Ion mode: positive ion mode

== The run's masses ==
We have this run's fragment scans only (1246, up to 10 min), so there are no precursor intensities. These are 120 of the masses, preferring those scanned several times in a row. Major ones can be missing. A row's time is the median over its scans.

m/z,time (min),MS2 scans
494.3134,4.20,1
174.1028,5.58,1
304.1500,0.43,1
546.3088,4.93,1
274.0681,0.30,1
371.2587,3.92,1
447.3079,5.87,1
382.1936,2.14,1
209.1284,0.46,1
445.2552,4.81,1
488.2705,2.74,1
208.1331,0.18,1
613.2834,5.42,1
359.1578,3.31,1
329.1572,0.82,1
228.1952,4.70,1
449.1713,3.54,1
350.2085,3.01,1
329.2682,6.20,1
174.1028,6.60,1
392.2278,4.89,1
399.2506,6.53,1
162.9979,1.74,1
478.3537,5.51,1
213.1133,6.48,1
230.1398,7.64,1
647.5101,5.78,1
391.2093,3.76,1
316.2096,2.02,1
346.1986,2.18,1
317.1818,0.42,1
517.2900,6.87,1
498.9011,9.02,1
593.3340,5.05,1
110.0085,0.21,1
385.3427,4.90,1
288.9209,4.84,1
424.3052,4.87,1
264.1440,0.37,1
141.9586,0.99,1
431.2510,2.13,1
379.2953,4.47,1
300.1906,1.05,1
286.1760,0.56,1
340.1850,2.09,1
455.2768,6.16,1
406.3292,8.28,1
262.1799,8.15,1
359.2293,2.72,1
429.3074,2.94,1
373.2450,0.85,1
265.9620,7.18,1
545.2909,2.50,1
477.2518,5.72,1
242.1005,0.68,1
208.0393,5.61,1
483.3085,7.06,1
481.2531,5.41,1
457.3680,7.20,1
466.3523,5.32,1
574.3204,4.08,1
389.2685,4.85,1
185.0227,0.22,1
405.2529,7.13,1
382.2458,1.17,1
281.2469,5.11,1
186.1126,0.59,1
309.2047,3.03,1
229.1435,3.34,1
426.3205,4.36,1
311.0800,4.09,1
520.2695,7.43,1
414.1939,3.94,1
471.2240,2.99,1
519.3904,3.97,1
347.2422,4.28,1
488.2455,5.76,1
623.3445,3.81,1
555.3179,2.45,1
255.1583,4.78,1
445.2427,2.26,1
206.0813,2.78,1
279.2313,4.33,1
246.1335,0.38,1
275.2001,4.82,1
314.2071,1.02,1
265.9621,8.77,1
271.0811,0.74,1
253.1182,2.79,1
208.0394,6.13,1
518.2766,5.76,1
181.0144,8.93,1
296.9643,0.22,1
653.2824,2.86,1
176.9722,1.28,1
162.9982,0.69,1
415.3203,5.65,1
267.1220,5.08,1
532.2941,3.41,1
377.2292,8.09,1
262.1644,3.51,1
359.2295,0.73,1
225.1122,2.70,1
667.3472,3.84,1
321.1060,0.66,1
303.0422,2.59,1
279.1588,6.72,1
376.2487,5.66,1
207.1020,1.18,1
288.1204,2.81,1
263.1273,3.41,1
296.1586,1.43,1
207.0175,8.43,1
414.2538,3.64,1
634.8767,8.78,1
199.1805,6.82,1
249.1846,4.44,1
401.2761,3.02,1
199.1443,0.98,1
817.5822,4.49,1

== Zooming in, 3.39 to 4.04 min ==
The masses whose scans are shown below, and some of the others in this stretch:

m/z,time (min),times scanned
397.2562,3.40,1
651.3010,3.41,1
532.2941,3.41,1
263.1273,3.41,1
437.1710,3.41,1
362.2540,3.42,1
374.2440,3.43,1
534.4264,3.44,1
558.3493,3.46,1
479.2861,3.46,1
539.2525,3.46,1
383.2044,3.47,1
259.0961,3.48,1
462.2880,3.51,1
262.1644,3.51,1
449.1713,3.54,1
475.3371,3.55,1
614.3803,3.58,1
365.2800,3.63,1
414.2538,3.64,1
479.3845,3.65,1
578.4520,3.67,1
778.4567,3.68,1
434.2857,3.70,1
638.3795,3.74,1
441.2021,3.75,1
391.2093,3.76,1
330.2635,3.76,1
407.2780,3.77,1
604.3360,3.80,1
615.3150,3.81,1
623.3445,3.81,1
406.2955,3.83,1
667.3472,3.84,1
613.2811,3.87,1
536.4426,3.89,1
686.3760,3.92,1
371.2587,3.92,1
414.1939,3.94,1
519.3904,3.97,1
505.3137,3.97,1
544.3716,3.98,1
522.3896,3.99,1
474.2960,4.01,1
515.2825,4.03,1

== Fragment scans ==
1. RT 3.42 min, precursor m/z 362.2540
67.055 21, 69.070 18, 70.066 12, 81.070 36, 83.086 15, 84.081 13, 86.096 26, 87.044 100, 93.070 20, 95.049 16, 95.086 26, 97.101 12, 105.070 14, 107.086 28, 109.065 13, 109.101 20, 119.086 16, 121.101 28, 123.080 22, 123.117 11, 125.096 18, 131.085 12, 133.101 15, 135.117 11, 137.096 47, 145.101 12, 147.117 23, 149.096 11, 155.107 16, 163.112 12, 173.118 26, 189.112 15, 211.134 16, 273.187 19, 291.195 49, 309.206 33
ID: Ion formula C18H36NO6+; adduct and structure open. Confidence 1.00.

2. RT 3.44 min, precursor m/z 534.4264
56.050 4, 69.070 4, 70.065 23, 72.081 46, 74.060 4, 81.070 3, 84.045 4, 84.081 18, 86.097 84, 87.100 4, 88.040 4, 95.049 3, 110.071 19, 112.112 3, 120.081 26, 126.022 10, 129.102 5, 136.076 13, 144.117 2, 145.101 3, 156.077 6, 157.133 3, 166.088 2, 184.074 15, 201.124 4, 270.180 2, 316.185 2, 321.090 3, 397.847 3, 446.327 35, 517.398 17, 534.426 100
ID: Assigned ions: 86.097 C5H12N+, 72.081 C4H10N+. Ion formula C31H56N3O4+; adduct and structure open. Confidence 0.99.

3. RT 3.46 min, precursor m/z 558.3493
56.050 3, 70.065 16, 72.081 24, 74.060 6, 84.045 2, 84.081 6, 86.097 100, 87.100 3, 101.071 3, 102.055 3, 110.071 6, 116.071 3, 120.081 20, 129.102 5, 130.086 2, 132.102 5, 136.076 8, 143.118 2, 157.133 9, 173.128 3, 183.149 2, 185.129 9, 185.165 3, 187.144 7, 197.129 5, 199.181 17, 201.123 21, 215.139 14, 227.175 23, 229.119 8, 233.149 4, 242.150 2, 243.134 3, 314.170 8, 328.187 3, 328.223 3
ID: Tentative composition C26H48N5O8+. The call may need more than this one scan. Confidence 0.67.

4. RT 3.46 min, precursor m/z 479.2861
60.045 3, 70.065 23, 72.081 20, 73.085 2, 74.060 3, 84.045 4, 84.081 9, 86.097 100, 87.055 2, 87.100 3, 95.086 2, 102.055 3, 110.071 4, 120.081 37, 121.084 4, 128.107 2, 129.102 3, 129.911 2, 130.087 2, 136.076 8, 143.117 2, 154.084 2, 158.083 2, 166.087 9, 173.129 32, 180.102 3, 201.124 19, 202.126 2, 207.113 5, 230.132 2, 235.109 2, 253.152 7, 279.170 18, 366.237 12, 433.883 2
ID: C24H39N4O6+; most likely C24H38N4O6 as [M+H]+. No structure assigned. Confidence 0.95. Likely class: Polypeptides.
Possible structures for C24H38N4O6 [M+H]+ (probability):
0.14 CCC(C)C(NC(=O)C(NC(=O)C(N)C(C)O)C(C)C)C(=O)NC(Cc1ccccc1)C(=O)O (in silico)
0.05 CC(C)CC(NC(=O)C(NC(=O)C(N)C(C)O)C(C)C)C(=O)NC(Cc1ccccc1)C(=O)O (in silico)
0.81 not listed

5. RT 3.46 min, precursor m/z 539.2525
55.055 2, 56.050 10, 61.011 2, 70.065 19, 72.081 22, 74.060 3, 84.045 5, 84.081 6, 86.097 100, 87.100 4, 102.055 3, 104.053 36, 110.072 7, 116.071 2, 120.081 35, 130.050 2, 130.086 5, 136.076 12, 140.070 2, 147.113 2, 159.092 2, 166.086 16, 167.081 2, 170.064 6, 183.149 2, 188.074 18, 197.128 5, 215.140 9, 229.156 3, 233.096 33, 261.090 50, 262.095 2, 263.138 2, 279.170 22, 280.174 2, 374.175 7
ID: C25H39N4O7S+; most likely C25H38N4O7S as [M+H]+. No structure assigned. Confidence 1.00. Likely class: Polypeptides.
Possible structures for C25H38N4O7S [M+H]+ (probability):
0.08 CCC(C)C(NC(=O)C(CCC(=O)O)NC(=O)C(N)CCSC)C(=O)NC(Cc1ccccc1)C(=O)O (in silico)
0.03 CSCCC(N)C(=O)NC(CCC(=O)O)C(=O)NC(CC(C)C)C(=O)NC(Cc1ccccc1)C(=O)O (in silico)
0.89 not listed

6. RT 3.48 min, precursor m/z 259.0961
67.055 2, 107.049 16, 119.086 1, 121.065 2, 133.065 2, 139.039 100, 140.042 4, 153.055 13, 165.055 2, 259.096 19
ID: Peaks explained: 165.055 C9H9O3+, 153.055 C8H9O3+, 139.039 C7H7O3+, 133.065 C9H9O+, 121.065 C8H9O+, 107.049 C7H7O+. Level 3: related to the [M+H]+ ion of Equol, Oc1ccc(C2COc3cc(O)ccc3C2)cc1, with +O (+15.9949 Da). Ion C15H15O4+, neutral C15H14O4. The formula is firmer than the structure.

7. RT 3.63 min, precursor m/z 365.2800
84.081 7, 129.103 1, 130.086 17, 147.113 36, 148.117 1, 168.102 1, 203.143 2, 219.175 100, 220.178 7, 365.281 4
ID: C21H37N2O3+; most likely C21H36N2O3 as [M+H]+. No structure assigned. Confidence 0.99. Likely class: Carboxylic acids and derivatives.
Possible structures for C21H36N2O3 [M+H]+ (probability):
0.20 CC(C)(C)c1cc(CNCCCCC(N)C(=O)O)cc(C(C)(C)C)c1O (in silico)
0.80 not listed

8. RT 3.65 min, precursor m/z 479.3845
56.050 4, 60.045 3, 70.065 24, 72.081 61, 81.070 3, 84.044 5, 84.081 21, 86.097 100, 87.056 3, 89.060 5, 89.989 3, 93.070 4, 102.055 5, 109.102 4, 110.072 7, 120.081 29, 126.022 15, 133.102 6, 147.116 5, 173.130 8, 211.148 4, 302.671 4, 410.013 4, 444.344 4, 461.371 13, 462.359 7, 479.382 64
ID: C28H51N2O4+; most likely C28H50N2O4 as [M+H]+. No structure assigned. Confidence 0.85.
Possible structures for C28H50N2O4 [M+H]+ (probability):
0.15 CC(CCC(=O)NCCCCN)C1CCC2C3C(O)C(O)C4CC(O)CCC4(C)C3CCC12C (in silico)
0.85 not listed

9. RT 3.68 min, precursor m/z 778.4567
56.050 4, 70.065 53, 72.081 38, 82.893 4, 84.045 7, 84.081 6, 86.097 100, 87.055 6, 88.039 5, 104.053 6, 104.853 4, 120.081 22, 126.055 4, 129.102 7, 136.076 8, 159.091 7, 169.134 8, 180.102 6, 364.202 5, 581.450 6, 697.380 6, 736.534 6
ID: Low-mass fragments fit 136.076 C8H10NO+, 120.081 C8H10N+, 86.097 C5H12N+, 72.081 C4H10N+, 70.065 C4H8N+. Commonly read as 120.081 (phenylalanine immonium), 86.097 (leucine or isoleucine immonium), 70.065 (proline immonium), though other structures fit. Formula: undetermined. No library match.

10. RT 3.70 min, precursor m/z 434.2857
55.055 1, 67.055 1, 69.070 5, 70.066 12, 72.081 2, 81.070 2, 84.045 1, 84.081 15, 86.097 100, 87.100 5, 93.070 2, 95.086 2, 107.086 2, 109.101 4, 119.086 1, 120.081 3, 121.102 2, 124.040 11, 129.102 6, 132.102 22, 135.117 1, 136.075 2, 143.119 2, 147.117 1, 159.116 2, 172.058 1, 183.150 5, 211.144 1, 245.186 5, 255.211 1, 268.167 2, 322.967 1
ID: Low-mass fragments fit 132.102 C6H14NO2+, 124.040 C6H6NO2+, 86.097 C5H12N+, 84.081 C5H10N+, 70.066 C4H8N+. Commonly read as 86.097 (leucine or isoleucine immonium), 84.081 (lysine or pipecolate immonium), though other structures fit. Tentative formulas, best first: C20H40N3O7+, score 0.14. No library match.

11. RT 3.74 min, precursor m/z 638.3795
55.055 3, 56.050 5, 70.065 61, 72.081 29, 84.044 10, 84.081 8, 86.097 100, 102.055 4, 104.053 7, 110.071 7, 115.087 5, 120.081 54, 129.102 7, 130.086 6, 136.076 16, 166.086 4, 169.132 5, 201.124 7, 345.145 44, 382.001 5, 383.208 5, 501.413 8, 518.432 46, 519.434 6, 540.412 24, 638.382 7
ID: Low-mass fragments fit 136.076 C8H10NO+, 120.081 C8H10N+, 86.097 C5H12N+, 72.081 C4H10N+, 70.065 C4H8N+. Commonly read as 136.076 (tyrosine immonium), 120.081 (phenylalanine immonium), 86.097 (leucine or isoleucine immonium), though other structures fit. Formula: undetermined. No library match.

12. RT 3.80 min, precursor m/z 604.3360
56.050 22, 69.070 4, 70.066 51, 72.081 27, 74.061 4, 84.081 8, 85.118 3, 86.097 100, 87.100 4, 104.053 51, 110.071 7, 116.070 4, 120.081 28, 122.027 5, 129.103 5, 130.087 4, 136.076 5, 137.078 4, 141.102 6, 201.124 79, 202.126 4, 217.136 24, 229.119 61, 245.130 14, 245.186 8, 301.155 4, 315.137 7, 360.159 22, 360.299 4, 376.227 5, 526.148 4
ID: C27H50N5O8S+; most likely C27H49N5O8S as [M+H]+. No structure assigned. Confidence 0.98.

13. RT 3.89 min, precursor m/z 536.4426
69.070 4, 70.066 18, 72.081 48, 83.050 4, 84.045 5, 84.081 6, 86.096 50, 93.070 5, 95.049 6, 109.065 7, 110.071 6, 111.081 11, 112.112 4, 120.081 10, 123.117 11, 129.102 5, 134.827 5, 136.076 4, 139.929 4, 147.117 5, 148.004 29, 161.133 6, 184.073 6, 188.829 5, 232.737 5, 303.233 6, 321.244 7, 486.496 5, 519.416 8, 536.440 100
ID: Mass differences fit NH3 to 519.416. C31H58N3O4+; most likely C31H57N3O4 as [M+H]+. No structure assigned. This scan alone may not settle the call. Confidence 0.80.

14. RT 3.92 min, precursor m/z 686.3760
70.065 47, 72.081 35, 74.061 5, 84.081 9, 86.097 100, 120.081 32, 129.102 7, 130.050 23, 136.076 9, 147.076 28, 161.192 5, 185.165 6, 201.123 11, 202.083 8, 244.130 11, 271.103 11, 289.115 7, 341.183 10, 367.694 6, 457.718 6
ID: Low-mass fragments fit 147.076 C5H11N2O3+, 120.081 C8H10N+, 86.097 C5H12N+, 72.081 C4H10N+, 70.065 C4H8N+. Commonly read as 120.081 (phenylalanine immonium), 86.097 (leucine or isoleucine immonium), 70.065 (proline immonium), though other structures fit. Formula: undetermined. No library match.

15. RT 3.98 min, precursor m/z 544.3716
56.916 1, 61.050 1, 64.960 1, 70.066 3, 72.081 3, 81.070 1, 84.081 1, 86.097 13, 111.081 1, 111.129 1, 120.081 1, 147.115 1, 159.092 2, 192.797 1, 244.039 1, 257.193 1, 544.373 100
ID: Ion formula C29H51N3NaO5+; adduct and structure open. This ion alone may not settle the call. Confidence 0.98.

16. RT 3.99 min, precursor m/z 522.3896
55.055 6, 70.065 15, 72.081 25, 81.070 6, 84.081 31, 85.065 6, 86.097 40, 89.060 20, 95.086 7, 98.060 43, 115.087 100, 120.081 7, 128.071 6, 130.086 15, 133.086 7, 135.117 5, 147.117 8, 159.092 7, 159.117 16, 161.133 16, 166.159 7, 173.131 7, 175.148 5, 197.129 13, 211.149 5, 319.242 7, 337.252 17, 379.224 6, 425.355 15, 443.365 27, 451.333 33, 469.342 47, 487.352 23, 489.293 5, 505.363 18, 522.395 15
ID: Ion formula C29H52N3O5+; adduct and structure open. Confidence 1.00. Likely class: Steroids and steroid derivatives.

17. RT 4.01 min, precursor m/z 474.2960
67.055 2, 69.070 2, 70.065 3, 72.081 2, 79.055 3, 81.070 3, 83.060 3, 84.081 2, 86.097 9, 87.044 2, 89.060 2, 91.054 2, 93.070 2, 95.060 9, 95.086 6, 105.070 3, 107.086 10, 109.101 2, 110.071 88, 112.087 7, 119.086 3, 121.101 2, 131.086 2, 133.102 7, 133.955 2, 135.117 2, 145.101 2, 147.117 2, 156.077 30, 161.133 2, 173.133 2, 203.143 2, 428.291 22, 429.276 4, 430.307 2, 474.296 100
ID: Assigned ions: 156.077 C6H10N3O2+, 110.071 C5H8N3+. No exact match. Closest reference: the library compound, CC12CCC(O)CC1=CCC1C2CCC2(C)C(NC(Cc3cnc[nH]3)C(=O)O)CCC12 ([M+H]+ 428.2908), shifted by +46.0055 (+CH2O2). Formula C26H39N3O5, [M+H]+. The scaffold is a hypothesis.

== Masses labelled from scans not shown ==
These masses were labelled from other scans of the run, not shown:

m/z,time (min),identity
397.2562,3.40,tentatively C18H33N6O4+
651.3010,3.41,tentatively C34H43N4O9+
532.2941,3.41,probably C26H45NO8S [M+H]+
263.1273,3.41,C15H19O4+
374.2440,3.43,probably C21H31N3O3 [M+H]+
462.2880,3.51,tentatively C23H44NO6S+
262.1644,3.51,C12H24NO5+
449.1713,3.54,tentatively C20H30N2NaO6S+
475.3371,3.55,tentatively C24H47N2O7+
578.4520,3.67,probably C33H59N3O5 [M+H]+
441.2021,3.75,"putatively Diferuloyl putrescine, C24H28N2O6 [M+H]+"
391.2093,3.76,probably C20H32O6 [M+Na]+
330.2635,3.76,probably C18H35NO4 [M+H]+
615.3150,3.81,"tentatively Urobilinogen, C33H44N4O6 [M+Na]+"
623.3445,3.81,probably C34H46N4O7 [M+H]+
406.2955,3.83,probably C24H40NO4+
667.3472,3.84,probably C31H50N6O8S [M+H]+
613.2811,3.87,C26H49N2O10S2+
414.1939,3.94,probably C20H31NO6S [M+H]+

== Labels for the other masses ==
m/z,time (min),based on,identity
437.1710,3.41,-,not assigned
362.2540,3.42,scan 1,C18H36NO6+
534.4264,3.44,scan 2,C31H56N3O4+
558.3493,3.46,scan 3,tentatively C26H48N5O8+
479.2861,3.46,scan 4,probably C24H38N4O6 [M+H]+
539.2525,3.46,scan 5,probably C25H38N4O7S [M+H]+
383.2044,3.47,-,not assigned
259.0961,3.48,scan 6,probably C15H14O4 [M+H]+
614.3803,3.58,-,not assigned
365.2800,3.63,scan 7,probably C21H36N2O3 [M+H]+
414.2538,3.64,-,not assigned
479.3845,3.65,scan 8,probably C28H50N2O4 [M+H]+
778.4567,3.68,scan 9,not assigned
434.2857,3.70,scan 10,not assigned
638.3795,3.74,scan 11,not assigned
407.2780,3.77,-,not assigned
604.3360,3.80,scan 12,probably C27H49N5O8S [M+H]+
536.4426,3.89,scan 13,probably C31H57N3O4 [M+H]+
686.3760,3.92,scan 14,not assigned
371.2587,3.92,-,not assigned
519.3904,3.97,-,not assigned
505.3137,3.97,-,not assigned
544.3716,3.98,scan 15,probably C29H51N3NaO5+
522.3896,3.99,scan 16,C29H52N3O5+
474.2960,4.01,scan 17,probably C26H39N3O5 [M+H]+
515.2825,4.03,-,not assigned